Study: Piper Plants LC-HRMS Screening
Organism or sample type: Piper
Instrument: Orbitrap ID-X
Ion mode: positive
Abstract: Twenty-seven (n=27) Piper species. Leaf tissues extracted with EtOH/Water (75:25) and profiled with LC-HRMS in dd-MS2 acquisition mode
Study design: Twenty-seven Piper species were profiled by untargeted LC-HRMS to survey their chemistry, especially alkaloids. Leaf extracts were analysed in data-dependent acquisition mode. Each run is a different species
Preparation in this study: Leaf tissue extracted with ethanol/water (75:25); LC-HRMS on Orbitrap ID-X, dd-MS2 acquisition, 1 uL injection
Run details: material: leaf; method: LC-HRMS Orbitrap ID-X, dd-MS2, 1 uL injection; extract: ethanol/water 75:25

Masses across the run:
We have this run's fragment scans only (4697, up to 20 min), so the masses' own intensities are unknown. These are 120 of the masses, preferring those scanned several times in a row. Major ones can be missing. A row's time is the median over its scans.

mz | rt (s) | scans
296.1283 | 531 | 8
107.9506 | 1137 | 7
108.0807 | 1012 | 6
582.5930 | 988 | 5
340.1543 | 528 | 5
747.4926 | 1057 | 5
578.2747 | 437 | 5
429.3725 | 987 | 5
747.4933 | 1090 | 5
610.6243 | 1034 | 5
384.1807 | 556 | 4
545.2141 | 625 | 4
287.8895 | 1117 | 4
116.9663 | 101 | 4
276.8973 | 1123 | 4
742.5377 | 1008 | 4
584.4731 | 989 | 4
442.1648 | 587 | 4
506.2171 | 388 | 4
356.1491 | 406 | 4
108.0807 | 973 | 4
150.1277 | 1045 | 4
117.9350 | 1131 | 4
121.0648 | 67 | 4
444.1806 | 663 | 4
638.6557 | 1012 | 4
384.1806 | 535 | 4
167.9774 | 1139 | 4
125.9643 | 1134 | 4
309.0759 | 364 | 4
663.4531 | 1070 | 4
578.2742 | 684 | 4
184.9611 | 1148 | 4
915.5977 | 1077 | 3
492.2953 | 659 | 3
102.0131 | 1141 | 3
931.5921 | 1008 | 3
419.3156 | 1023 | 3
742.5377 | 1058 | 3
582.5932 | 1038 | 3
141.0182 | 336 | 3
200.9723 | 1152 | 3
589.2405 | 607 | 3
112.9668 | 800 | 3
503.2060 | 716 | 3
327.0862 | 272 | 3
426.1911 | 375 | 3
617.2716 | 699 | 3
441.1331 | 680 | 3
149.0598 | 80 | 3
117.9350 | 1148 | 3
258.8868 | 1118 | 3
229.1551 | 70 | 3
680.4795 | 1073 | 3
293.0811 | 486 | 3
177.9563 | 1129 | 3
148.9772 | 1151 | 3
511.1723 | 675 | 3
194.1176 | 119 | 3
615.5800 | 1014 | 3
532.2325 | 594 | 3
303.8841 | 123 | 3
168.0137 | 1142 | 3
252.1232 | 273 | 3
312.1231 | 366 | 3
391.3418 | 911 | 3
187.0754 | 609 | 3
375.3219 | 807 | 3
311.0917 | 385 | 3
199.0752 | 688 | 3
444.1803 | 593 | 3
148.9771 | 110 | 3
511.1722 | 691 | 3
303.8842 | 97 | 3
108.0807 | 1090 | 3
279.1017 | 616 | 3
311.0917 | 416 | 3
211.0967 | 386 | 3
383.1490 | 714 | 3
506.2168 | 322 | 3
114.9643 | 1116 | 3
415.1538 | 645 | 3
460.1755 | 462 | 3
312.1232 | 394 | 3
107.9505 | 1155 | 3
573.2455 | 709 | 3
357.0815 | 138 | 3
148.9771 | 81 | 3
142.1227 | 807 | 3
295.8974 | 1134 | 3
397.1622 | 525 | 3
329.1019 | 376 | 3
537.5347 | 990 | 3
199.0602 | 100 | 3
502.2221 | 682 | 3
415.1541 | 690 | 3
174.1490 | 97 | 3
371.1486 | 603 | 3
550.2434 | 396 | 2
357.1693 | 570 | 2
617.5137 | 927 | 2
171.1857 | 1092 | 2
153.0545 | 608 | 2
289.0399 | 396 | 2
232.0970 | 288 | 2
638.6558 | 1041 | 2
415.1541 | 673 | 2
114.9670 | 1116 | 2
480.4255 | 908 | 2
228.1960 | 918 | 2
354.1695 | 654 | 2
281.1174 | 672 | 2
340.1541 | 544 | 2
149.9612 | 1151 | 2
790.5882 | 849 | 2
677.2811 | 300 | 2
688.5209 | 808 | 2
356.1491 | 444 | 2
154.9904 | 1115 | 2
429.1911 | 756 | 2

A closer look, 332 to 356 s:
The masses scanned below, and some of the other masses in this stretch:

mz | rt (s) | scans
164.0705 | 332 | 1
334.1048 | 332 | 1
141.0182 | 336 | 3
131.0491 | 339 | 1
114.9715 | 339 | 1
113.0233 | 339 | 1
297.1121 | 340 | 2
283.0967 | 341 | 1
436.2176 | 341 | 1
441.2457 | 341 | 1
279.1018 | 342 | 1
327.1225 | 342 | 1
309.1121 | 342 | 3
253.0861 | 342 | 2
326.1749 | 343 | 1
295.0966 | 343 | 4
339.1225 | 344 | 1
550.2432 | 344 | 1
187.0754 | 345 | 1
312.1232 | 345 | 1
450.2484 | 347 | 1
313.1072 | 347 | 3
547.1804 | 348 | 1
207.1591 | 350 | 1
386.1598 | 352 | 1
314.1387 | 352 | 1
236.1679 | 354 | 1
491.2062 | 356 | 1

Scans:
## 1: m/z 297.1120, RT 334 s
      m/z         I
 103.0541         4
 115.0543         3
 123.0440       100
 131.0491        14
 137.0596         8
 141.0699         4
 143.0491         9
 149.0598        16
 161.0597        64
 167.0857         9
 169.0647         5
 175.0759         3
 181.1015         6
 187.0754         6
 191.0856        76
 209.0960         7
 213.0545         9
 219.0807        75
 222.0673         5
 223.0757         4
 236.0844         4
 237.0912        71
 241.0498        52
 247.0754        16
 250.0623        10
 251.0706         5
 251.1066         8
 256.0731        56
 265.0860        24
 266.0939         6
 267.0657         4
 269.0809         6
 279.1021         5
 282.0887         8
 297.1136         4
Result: Ion formula C18H17O4+; adduct and structure open.
Peak formulas, by exact mass: 123.0440 C7H7O2+; 131.0491 C9H7O+; 137.0596 C8H9O2+; 143.0491 C10H7O+; 149.0598 C9H9O2+; 161.0597 C10H9O2+; 167.0857 C13H11+; 169.0647 C12H9O+; 181.1015 C14H13+; 187.0754 C12H11O2+; 191.0856 C15H11+; 209.0960 C15H13O+ (loss of C3H4O3); 213.0545 C13H9O3+ (loss of C5H8O); 219.0807 C16H11O+ (loss of C2H6O3); 223.0757 C15H11O2+ (loss of C3H6O2); 237.0912 C16H13O2+ (loss of C2H4O2); 241.0498 C14H9O4+ (loss of C4H8); 247.0754 C17H11O2+; 251.0706 C16H11O3+ (loss of C2H6O); 251.1066 C17H15O2+ (loss of CH2O2); 256.0731 C15H12O4+•; 265.0860 C17H13O3+ (loss of CH4O); 269.0809 C16H13O4+ (loss of C2H4); 297.1136 precursor

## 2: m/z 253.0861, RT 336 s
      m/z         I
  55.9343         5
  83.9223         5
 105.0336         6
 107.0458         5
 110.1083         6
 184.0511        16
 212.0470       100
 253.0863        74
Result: Ion formula C16H13O3+; adduct and structure open.
Ranked candidates for C16H12O3 [M+H]+: 0.14 3-prop-2-enoxyxanthen-9-one, C=CCOc1ccc2c(=O)c3ccccc3oc2c1; 0.08 1-hydroxy-3-prop-2-enylbenzo[c]chromen-9-one, C=CCc1cc(O)c2c3cc(=O)ccc-3coc2c1; 0.04 1-prop-2-enoxyxanthen-9-one, C=CCOc1cccc2oc3ccccc3c(=O)c12; 0.74 none of these
Peak formulas, by exact mass: 105.0336 C7H5O+; 184.0511 C12H8O2+•; 212.0470 C13H8O3+•; 253.0863 precursor

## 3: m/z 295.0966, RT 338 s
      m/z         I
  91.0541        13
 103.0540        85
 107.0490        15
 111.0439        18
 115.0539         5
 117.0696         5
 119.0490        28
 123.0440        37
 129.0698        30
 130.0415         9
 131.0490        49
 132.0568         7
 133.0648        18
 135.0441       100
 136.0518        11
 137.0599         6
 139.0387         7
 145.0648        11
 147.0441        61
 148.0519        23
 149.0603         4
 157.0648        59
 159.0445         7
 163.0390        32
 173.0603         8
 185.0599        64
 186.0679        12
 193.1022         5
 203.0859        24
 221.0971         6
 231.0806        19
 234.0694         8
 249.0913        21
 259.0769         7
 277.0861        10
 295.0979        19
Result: Ion formula C18H15O4+; adduct and structure open.
Peak formulas, by exact mass: 91.0541 C7H7+; 103.0540 C8H7+; 107.0490 C7H7O+; 111.0439 C6H7O2+; 115.0539 C9H7+; 117.0696 C9H9+; 119.0490 C8H7O+; 123.0440 C7H7O2+; 129.0698 C10H9+; 131.0490 C9H7O+; 133.0648 C9H9O+; 135.0441 C8H7O2+; 136.0518 C8H8O2+•; 137.0599 C8H9O2+; 139.0387 C7H7O3+; 145.0648 C10H9O+; 147.0441 C9H7O2+; 148.0519 C9H8O2+•; 149.0603 C9H9O2+; 157.0648 C11H9O+; 159.0445 C10H7O2+; 163.0390 C9H7O3+; 173.0603 C11H9O2+; 185.0599 C12H9O2+; 186.0679 C12H10O2+•; 203.0859 C16H11+ (loss of C2H4O4); 231.0806 C17H11O+ (loss of CH2O2 + H2O); 249.0913 C17H13O2+ (loss of CH2O2); 277.0861 C18H13O3+ (loss of H2O); 295.0979 precursor

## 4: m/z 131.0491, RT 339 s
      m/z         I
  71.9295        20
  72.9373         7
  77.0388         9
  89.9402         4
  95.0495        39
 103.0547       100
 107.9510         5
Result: Ion formula C9H7O+; adduct and structure open.
Peak formulas, by exact mass: 77.0388 C6H5+ (loss of C3H2O); 103.0547 C8H7+ (loss of CO)

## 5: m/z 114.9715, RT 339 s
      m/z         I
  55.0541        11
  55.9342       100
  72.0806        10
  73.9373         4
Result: Reads as iron adduct ion (FeC2H5NO+).

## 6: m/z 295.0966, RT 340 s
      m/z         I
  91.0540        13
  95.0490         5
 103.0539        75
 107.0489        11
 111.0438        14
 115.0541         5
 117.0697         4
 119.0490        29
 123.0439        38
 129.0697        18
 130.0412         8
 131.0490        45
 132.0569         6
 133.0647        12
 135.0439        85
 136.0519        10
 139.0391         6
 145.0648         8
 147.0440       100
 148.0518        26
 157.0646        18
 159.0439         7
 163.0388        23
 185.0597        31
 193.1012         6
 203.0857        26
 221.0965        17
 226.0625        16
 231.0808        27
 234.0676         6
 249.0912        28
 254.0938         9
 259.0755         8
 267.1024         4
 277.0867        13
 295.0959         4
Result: C18H15O4+; most likely C18H14O4 as [M+H]+. No structure assigned.
Peak formulas, by exact mass: 91.0540 C7H7+; 95.0490 C6H7O+; 103.0539 C8H7+; 107.0489 C7H7O+; 111.0438 C6H7O2+; 115.0541 C9H7+; 117.0697 C9H9+; 119.0490 C8H7O+; 123.0439 C7H7O2+; 129.0697 C10H9+; 131.0490 C9H7O+; 133.0647 C9H9O+; 135.0439 C8H7O2+; 139.0391 C7H7O3+; 145.0648 C10H9O+; 147.0440 C9H7O2+; 148.0518 C9H8O2+•; 157.0646 C11H9O+; 159.0439 C10H7O2+; 163.0388 C9H7O3+; 185.0597 C12H9O2+; 193.1012 C15H13+; 203.0857 C16H11+ (loss of C2H4O4); 221.0965 C16H13O+ (loss of C2H2O3); 226.0625 C14H10O3+•; 231.0808 C17H11O+ (loss of CH2O2 + H2O); 249.0912 C17H13O2+ (loss of CH2O2); 259.0755 C18H11O2+ (loss of 2 H2O); 295.0959 precursor

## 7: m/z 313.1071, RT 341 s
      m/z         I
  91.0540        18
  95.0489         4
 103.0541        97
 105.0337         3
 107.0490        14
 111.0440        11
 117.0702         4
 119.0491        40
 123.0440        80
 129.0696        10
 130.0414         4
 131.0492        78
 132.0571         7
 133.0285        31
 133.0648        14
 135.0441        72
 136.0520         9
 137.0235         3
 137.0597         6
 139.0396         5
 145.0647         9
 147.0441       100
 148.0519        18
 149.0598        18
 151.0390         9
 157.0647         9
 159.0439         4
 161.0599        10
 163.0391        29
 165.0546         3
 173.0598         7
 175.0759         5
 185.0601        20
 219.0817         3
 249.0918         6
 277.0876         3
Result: Ion formula C18H17O5+; adduct and structure open.
Peak formulas, by exact mass: 91.0540 C7H7+; 95.0489 C6H7O+; 103.0541 C8H7+; 107.0490 C7H7O+; 111.0440 C6H7O2+; 117.0702 C9H9+; 119.0491 C8H7O+; 123.0440 C7H7O2+; 129.0696 C10H9+; 131.0492 C9H7O+; 133.0285 C8H5O2+; 133.0648 C9H9O+; 135.0441 C8H7O2+; 137.0597 C8H9O2+; 139.0396 C7H7O3+; 145.0647 C10H9O+; 147.0441 C9H7O2+; 148.0519 C9H8O2+•; 149.0598 C9H9O2+; 151.0390 C8H7O3+; 157.0647 C11H9O+; 159.0439 C10H7O2+; 161.0599 C10H9O2+; 163.0391 C9H7O3+; 173.0598 C11H9O2+; 175.0759 C11H11O2+; 185.0601 C12H9O2+

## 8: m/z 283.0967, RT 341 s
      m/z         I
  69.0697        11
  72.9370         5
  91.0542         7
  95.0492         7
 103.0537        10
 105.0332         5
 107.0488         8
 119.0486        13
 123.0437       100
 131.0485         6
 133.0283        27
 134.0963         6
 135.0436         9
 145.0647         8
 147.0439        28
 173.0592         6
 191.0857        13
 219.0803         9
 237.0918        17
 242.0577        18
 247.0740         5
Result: Ion formula C17H15O4+; adduct and structure open.
Peak formulas, by exact mass: 69.0697 C5H9+; 91.0542 C7H7+; 95.0492 C6H7O+; 103.0537 C8H7+; 105.0332 C7H5O+; 107.0488 C7H7O+; 119.0486 C8H7O+; 123.0437 C7H7O2+; 131.0485 C9H7O+; 133.0283 C8H5O2+; 135.0436 C8H7O2+; 145.0647 C10H9O+; 147.0439 C9H7O2+; 173.0592 C11H9O2+; 191.0857 C15H11+ (loss of C2H4O4); 219.0803 C16H11O+ (loss of CH2O2 + H2O); 242.0577 C14H10O4+•; 247.0740 C17H11O2+ (loss of 2 H2O)

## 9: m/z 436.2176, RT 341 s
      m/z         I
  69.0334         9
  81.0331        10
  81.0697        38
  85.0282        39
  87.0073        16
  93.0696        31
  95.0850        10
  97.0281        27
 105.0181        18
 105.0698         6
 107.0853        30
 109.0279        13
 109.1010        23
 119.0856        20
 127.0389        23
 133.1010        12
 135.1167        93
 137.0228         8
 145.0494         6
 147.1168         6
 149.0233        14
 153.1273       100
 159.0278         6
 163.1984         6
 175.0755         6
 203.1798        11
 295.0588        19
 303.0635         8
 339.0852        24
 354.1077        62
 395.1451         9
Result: C19H34NO10+; most likely C19H30O10 as [M+NH4]+. No structure assigned.
Ranked candidates for C19H30O10 [M+NH4]+: 0.08 CC(C)C1=C(OC2OC(COC(=O)CC(=O)O)C(O)C(O)C2O)CC(C)(O)CC1; 0.07 CC(C)C1=CC(OC2OC(COC(=O)CC(=O)O)C(O)C(O)C2O)C(C)(O)CC1; 0.85 none of these
Peak formulas, by exact mass: 69.0334 C4H5O+; 81.0331 C5H5O+; 81.0697 C6H9+; 85.0282 C4H5O2+; 87.0073 C3H3O3+; 93.0696 C7H9+; 95.0850 C7H11+; 97.0281 C5H5O2+; 105.0181 C3H5O4+; 105.0698 C8H9+; 107.0853 C8H11+; 109.0279 C6H5O2+; 109.1010 C8H13+; 119.0856 C9H11+; 127.0389 C6H7O3+; 133.1010 C10H13+; 135.1167 C10H15+; 137.0228 C7H5O3+; 145.0494 C6H9O4+; 147.1168 C11H15+; 149.0233 C8H5O3+; 153.1273 C10H17O+; 159.0278 C6H7O5+; 175.0755 C11H11O2+; 203.1798 C15H23+

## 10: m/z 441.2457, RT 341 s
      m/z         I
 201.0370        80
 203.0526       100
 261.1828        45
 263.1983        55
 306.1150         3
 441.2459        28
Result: C21H38NaO8+; most likely C21H38O8 as [M+Na]+. No structure assigned.
Peak formulas, by exact mass: 201.0370 C6H10NaO6+; 203.0526 C6H12NaO6+; 261.1828 C15H26NaO2+; 263.1983 C15H28NaO2+; 441.2459 precursor

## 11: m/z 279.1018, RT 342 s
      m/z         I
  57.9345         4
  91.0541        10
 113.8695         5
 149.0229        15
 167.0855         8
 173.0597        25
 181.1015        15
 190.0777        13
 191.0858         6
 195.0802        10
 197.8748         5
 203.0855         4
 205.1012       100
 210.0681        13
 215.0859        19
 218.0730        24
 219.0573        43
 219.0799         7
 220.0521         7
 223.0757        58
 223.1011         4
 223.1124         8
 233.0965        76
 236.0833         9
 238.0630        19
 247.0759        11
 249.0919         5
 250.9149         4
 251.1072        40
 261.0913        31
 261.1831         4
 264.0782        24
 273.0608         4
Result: C18H15O3+; most likely C18H14O3 as [M+H]+. No structure assigned.
Ranked candidates for C18H14O3 [M+H]+: 0.11 Dihydrotanshinone i, Cc1cccc2c3c(ccc12)C1=C(C(=O)C3=O)C(C)CO1; 0.89 none of these
Peak formulas, by exact mass: 91.0541 C7H7+; 149.0229 C8H5O3+; 167.0855 C13H11+; 173.0597 C11H9O2+; 181.1015 C14H13+ (loss of C4H2O3); 190.0777 C15H10+•; 191.0858 C15H11+ (loss of C3H4O3); 195.0802 C14H11O+ (loss of C4H4O2); 205.1012 C16H13+ (loss of C2H2O3); 210.0681 C14H10O2+•; 215.0859 C17H11+ (loss of CH2O2 + H2O); 218.0730 C16H10O+•; 219.0799 C16H11O+ (loss of C2H4O2); 223.0757 C15H11O2+ (loss of C3H4O); 233.0965 C17H13O+ (loss of CH2O2); 261.0913 C18H13O2+ (loss of H2O); 264.0782 C17H12O3+•

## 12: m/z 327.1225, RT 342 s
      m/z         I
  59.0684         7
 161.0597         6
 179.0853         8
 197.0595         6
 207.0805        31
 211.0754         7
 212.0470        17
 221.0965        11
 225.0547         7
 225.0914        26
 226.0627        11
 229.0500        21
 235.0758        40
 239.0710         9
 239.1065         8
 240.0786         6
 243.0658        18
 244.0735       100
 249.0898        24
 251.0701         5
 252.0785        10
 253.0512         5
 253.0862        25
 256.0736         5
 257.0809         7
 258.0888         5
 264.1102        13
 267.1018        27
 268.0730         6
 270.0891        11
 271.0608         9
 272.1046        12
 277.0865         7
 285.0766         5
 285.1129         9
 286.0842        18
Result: Ion formula C19H19O5+; adduct and structure open.
Peak formulas, by exact mass: 161.0597 C10H9O2+; 179.0853 C14H11+; 197.0595 C13H9O2+; 207.0805 C15H11O+; 211.0754 C14H11O2+; 212.0470 C13H8O3+•; 221.0965 C16H13O+; 225.0547 C14H9O3+; 225.0914 C15H13O2+; 226.0627 C14H10O3+•; 229.0500 C13H9O4+ (loss of C6H10O); 235.0758 C16H11O2+ (loss of C3H8O3); 239.1065 C16H15O2+ (loss of C3H4O3); 244.0735 C14H12O4+•; 249.0898 C17H13O2+ (loss of C2H6O3); 251.0701 C16H11O3+ (loss of C3H8O2); 253.0862 C16H13O3+ (loss of C3H6O2); 257.0809 C15H13O4+ (loss of C4H6O); 267.1018 C17H15O3+ (loss of C2H4O2); 272.1046 C16H16O4+•

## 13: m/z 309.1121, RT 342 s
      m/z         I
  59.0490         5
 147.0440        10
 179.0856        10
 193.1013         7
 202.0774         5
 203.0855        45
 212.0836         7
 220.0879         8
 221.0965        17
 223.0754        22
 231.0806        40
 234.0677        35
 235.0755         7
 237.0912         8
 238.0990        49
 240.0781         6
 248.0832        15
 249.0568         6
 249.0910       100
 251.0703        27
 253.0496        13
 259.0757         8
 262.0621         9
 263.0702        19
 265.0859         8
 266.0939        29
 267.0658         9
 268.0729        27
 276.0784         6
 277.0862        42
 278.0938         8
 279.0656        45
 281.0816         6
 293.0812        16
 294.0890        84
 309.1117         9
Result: Ion formula C19H17O4+; adduct and structure open.
Peak formulas, by exact mass: 59.0490 C3H7O+; 147.0440 C9H7O2+; 179.0856 C14H11+; 193.1013 C15H13+; 203.0855 C16H11+; 221.0965 C16H13O+ (loss of C3H4O3); 223.0754 C15H11O2+ (loss of C4H6O2); 231.0806 C17H11O+ (loss of C2H6O3); 234.0677 C16H10O2+•; 235.0755 C16H11O2+ (loss of C3H6O2); 237.0912 C16H13O2+ (loss of C3H4O2); 238.0990 C16H14O2+•; 248.0832 C17H12O2+•; 249.0910 C17H13O2+ (loss of C2H4O2); 251.0703 C16H11O3+ (loss of C3H6O); 253.0496 C15H9O4+ (loss of C4H8); 259.0757 C18H11O2+; 263.0702 C17H11O3+ (loss of C2H6O); 265.0859 C17H13O3+ (loss of C2H4O); 266.0939 C17H14O3+•; 268.0729 C16H12O4+•; 277.0862 C18H13O3+ (loss of CH4O); 279.0656 C17H11O4+ (loss of C2H6); 293.0812 C18H13O4+ (loss of CH4); 294.0890 C18H14O4+•; 309.1117 precursor

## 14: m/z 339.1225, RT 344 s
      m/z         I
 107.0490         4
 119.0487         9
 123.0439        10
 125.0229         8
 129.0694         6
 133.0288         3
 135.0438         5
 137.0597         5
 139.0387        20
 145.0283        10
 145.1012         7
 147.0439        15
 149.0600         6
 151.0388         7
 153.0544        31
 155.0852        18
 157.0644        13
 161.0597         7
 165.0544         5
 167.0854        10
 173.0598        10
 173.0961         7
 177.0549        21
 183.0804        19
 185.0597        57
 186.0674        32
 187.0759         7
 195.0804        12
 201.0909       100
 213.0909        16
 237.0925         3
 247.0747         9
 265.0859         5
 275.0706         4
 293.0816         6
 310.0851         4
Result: Ion formula C20H19O5+; adduct and structure open.
Peak formulas, by exact mass: 119.0487 C8H7O+; 123.0439 C7H7O2+; 125.0229 C6H5O3+; 129.0694 C10H9+; 135.0438 C8H7O2+; 137.0597 C8H9O2+; 139.0387 C7H7O3+; 145.0283 C9H5O2+; 145.1012 C11H13+; 147.0439 C9H7O2+; 149.0600 C9H9O2+; 151.0388 C8H7O3+; 153.0544 C8H9O3+; 155.0852 C12H11+; 157.0644 C11H9O+; 161.0597 C10H9O2+; 165.0544 C9H9O3+; 167.0854 C13H11+; 173.0598 C11H9O2+; 173.0961 C12H13O+; 177.0549 C10H9O3+; 183.0804 C13H11O+; 185.0597 C12H9O2+; 186.0674 C12H10O2+•; 187.0759 C12H11O2+; 195.0804 C14H11O+; 201.0909 C13H13O2+; 213.0909 C14H13O2+; 247.0747 C17H11O2+ (loss of C3H8O3); 265.0859 C17H13O3+ (loss of C3H6O2)

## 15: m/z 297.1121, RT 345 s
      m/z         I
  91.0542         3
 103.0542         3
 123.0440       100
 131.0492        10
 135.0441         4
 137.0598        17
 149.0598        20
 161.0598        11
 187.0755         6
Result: Ion formula C18H17O4+; adduct and structure open.
Peak formulas, by exact mass: 123.0440 C7H7O2+; 131.0492 C9H7O+; 137.0598 C8H9O2+; 149.0598 C9H9O2+; 161.0598 C10H9O2+; 187.0755 C12H11O2+

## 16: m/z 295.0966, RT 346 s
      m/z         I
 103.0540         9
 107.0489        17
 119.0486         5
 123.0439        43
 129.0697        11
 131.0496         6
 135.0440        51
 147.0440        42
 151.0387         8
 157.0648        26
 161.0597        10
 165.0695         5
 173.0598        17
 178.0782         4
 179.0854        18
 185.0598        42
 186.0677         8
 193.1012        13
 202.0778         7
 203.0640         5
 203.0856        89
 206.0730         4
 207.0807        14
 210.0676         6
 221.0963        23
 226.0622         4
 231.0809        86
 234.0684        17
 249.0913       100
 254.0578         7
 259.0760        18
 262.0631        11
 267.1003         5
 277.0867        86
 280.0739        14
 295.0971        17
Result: Ion formula C18H15O4+; adduct and structure open.
Peak formulas, by exact mass: 103.0540 C8H7+; 107.0489 C7H7O+; 119.0486 C8H7O+; 123.0439 C7H7O2+; 129.0697 C10H9+; 131.0496 C9H7O+; 135.0440 C8H7O2+; 147.0440 C9H7O2+; 151.0387 C8H7O3+; 157.0648 C11H9O+; 161.0597 C10H9O2+; 165.0695 C13H9+; 173.0598 C11H9O2+; 179.0854 C14H11+; 185.0598 C12H9O2+; 193.1012 C15H13+; 203.0856 C16H11+ (loss of C2H4O4); 207.0807 C15H11O+ (loss of C3H4O3); 221.0963 C16H13O+ (loss of C2H2O3); 231.0809 C17H11O+ (loss of CH2O2 + H2O); 249.0913 C17H13O2+ (loss of CH2O2); 267.1003 C17H15O3+ (loss of CO); 295.0971 precursor

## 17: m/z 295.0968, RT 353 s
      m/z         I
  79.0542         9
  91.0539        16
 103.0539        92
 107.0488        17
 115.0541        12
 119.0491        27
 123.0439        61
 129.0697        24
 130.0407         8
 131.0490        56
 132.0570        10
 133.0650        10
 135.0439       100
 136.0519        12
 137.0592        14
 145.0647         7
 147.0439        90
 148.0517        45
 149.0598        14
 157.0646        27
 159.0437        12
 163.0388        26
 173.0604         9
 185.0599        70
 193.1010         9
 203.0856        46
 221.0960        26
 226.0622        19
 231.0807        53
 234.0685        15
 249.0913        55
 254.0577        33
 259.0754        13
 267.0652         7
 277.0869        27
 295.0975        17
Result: Ion formula C18H15O4+; adduct and structure open.
Peak formulas, by exact mass: 79.0542 C6H7+; 91.0539 C7H7+; 103.0539 C8H7+; 107.0488 C7H7O+; 115.0541 C9H7+; 119.0491 C8H7O+; 123.0439 C7H7O2+; 129.0697 C10H9+; 131.0490 C9H7O+; 132.0570 C9H8O+•; 133.0650 C9H9O+; 135.0439 C8H7O2+; 136.0519 C8H8O2+•; 137.0592 C8H9O2+; 145.0647 C10H9O+; 147.0439 C9H7O2+; 148.0517 C9H8O2+•; 149.0598 C9H9O2+; 157.0646 C11H9O+; 159.0437 C10H7O2+; 163.0388 C9H7O3+; 185.0599 C12H9O2+; 193.1010 C15H13+; 203.0856 C16H11+ (loss of C2H4O4); 221.0960 C16H13O+ (loss of C2H2O3); 226.0622 C14H10O3+•; 231.0807 C17H11O+ (loss of CH2O2 + H2O); 249.0913 C17H13O2+ (loss of CH2O2); 254.0577 C15H10O4+•; 259.0754 C18H11O2+ (loss of 2 H2O); 267.0652 C16H11O4+ (loss of C2H4); 295.0975 precursor

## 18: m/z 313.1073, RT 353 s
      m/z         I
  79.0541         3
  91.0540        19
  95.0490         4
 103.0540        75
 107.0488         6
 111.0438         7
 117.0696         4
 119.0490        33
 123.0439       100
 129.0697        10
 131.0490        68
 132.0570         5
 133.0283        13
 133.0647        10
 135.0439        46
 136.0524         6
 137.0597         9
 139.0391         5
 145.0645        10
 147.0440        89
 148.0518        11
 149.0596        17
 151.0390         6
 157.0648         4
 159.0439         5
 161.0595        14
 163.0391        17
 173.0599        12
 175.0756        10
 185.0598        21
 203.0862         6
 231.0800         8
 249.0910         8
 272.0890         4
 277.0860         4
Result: Ion formula C18H17O5+; adduct and structure open.
Peak formulas, by exact mass: 91.0540 C7H7+; 95.0490 C6H7O+; 103.0540 C8H7+; 107.0488 C7H7O+; 111.0438 C6H7O2+; 119.0490 C8H7O+; 123.0439 C7H7O2+; 129.0697 C10H9+; 131.0490 C9H7O+; 133.0283 C8H5O2+; 133.0647 C9H9O+; 135.0439 C8H7O2+; 137.0597 C8H9O2+; 139.0391 C7H7O3+; 145.0645 C10H9O+; 147.0440 C9H7O2+; 148.0518 C9H8O2+•; 149.0596 C9H9O2+; 151.0390 C8H7O3+; 157.0648 C11H9O+; 159.0439 C10H7O2+; 161.0595 C10H9O2+; 163.0391 C9H7O3+; 173.0599 C11H9O2+; 175.0756 C11H11O2+; 185.0598 C12H9O2+; 231.0800 C17H11O+; 249.0910 C17H13O2+ (loss of CH2O2 + H2O)

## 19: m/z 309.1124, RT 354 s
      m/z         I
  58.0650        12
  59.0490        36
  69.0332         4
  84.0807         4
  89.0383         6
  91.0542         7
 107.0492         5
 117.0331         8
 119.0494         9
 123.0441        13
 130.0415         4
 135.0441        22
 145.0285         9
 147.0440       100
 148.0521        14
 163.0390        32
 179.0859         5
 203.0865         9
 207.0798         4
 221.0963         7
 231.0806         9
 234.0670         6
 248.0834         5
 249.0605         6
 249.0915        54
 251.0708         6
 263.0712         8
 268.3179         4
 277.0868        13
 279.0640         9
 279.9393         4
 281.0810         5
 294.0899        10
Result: Ion formula C19H17O4+; adduct and structure open.
Peak formulas, by exact mass: 59.0490 C3H7O+; 69.0332 C4H5O+; 89.0383 C7H5+; 91.0542 C7H7+; 107.0492 C7H7O+; 117.0331 C8H5O+; 119.0494 C8H7O+; 123.0441 C7H7O2+; 135.0441 C8H7O2+; 145.0285 C9H5O2+; 147.0440 C9H7O2+; 148.0521 C9H8O2+•; 163.0390 C9H7O3+; 179.0859 C14H11+; 221.0963 C16H13O+ (loss of C3H4O3); 231.0806 C17H11O+ (loss of C2H6O3); 251.0708 C16H11O3+ (loss of C3H6O); 279.0640 C17H11O4+ (loss of C2H6); 281.0810 C17H13O4+ (loss of C2H4)

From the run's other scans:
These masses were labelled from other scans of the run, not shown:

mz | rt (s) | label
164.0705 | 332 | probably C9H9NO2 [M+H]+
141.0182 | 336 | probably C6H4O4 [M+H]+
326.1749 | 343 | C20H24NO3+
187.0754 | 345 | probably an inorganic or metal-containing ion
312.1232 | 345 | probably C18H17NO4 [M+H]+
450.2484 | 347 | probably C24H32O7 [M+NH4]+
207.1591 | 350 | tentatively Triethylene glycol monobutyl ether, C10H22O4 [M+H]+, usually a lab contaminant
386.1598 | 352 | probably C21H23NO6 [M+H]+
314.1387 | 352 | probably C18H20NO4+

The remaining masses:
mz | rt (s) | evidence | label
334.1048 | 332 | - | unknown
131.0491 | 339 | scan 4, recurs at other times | C9H7O+ (perhaps background, or a peak's tail)
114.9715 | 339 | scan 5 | probably an iron adduct ion
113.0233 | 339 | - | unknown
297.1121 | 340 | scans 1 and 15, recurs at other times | C18H17O4+ (perhaps background, or a peak's tail)
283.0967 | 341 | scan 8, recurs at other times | C17H15O4+ (perhaps background, or a peak's tail)
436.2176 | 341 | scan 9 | probably C19H30O10 [M+NH4]+
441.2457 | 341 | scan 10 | probably C21H38O8 [M+Na]+
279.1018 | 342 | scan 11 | probably C18H14O3 [M+H]+
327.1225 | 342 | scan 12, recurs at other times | C19H19O5+ (perhaps background, or a peak's tail)
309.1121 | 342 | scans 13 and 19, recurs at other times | C19H17O4+ (perhaps background, or a peak's tail)
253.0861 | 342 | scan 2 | C16H13O3+
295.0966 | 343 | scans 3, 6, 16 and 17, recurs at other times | probably C18H14O4 [M+H]+ (perhaps background, or a peak's tail)
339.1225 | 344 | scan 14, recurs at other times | C20H19O5+ (perhaps background, or a peak's tail)
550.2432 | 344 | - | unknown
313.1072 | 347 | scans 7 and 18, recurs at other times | C18H17O5+ (perhaps background, or a peak's tail)
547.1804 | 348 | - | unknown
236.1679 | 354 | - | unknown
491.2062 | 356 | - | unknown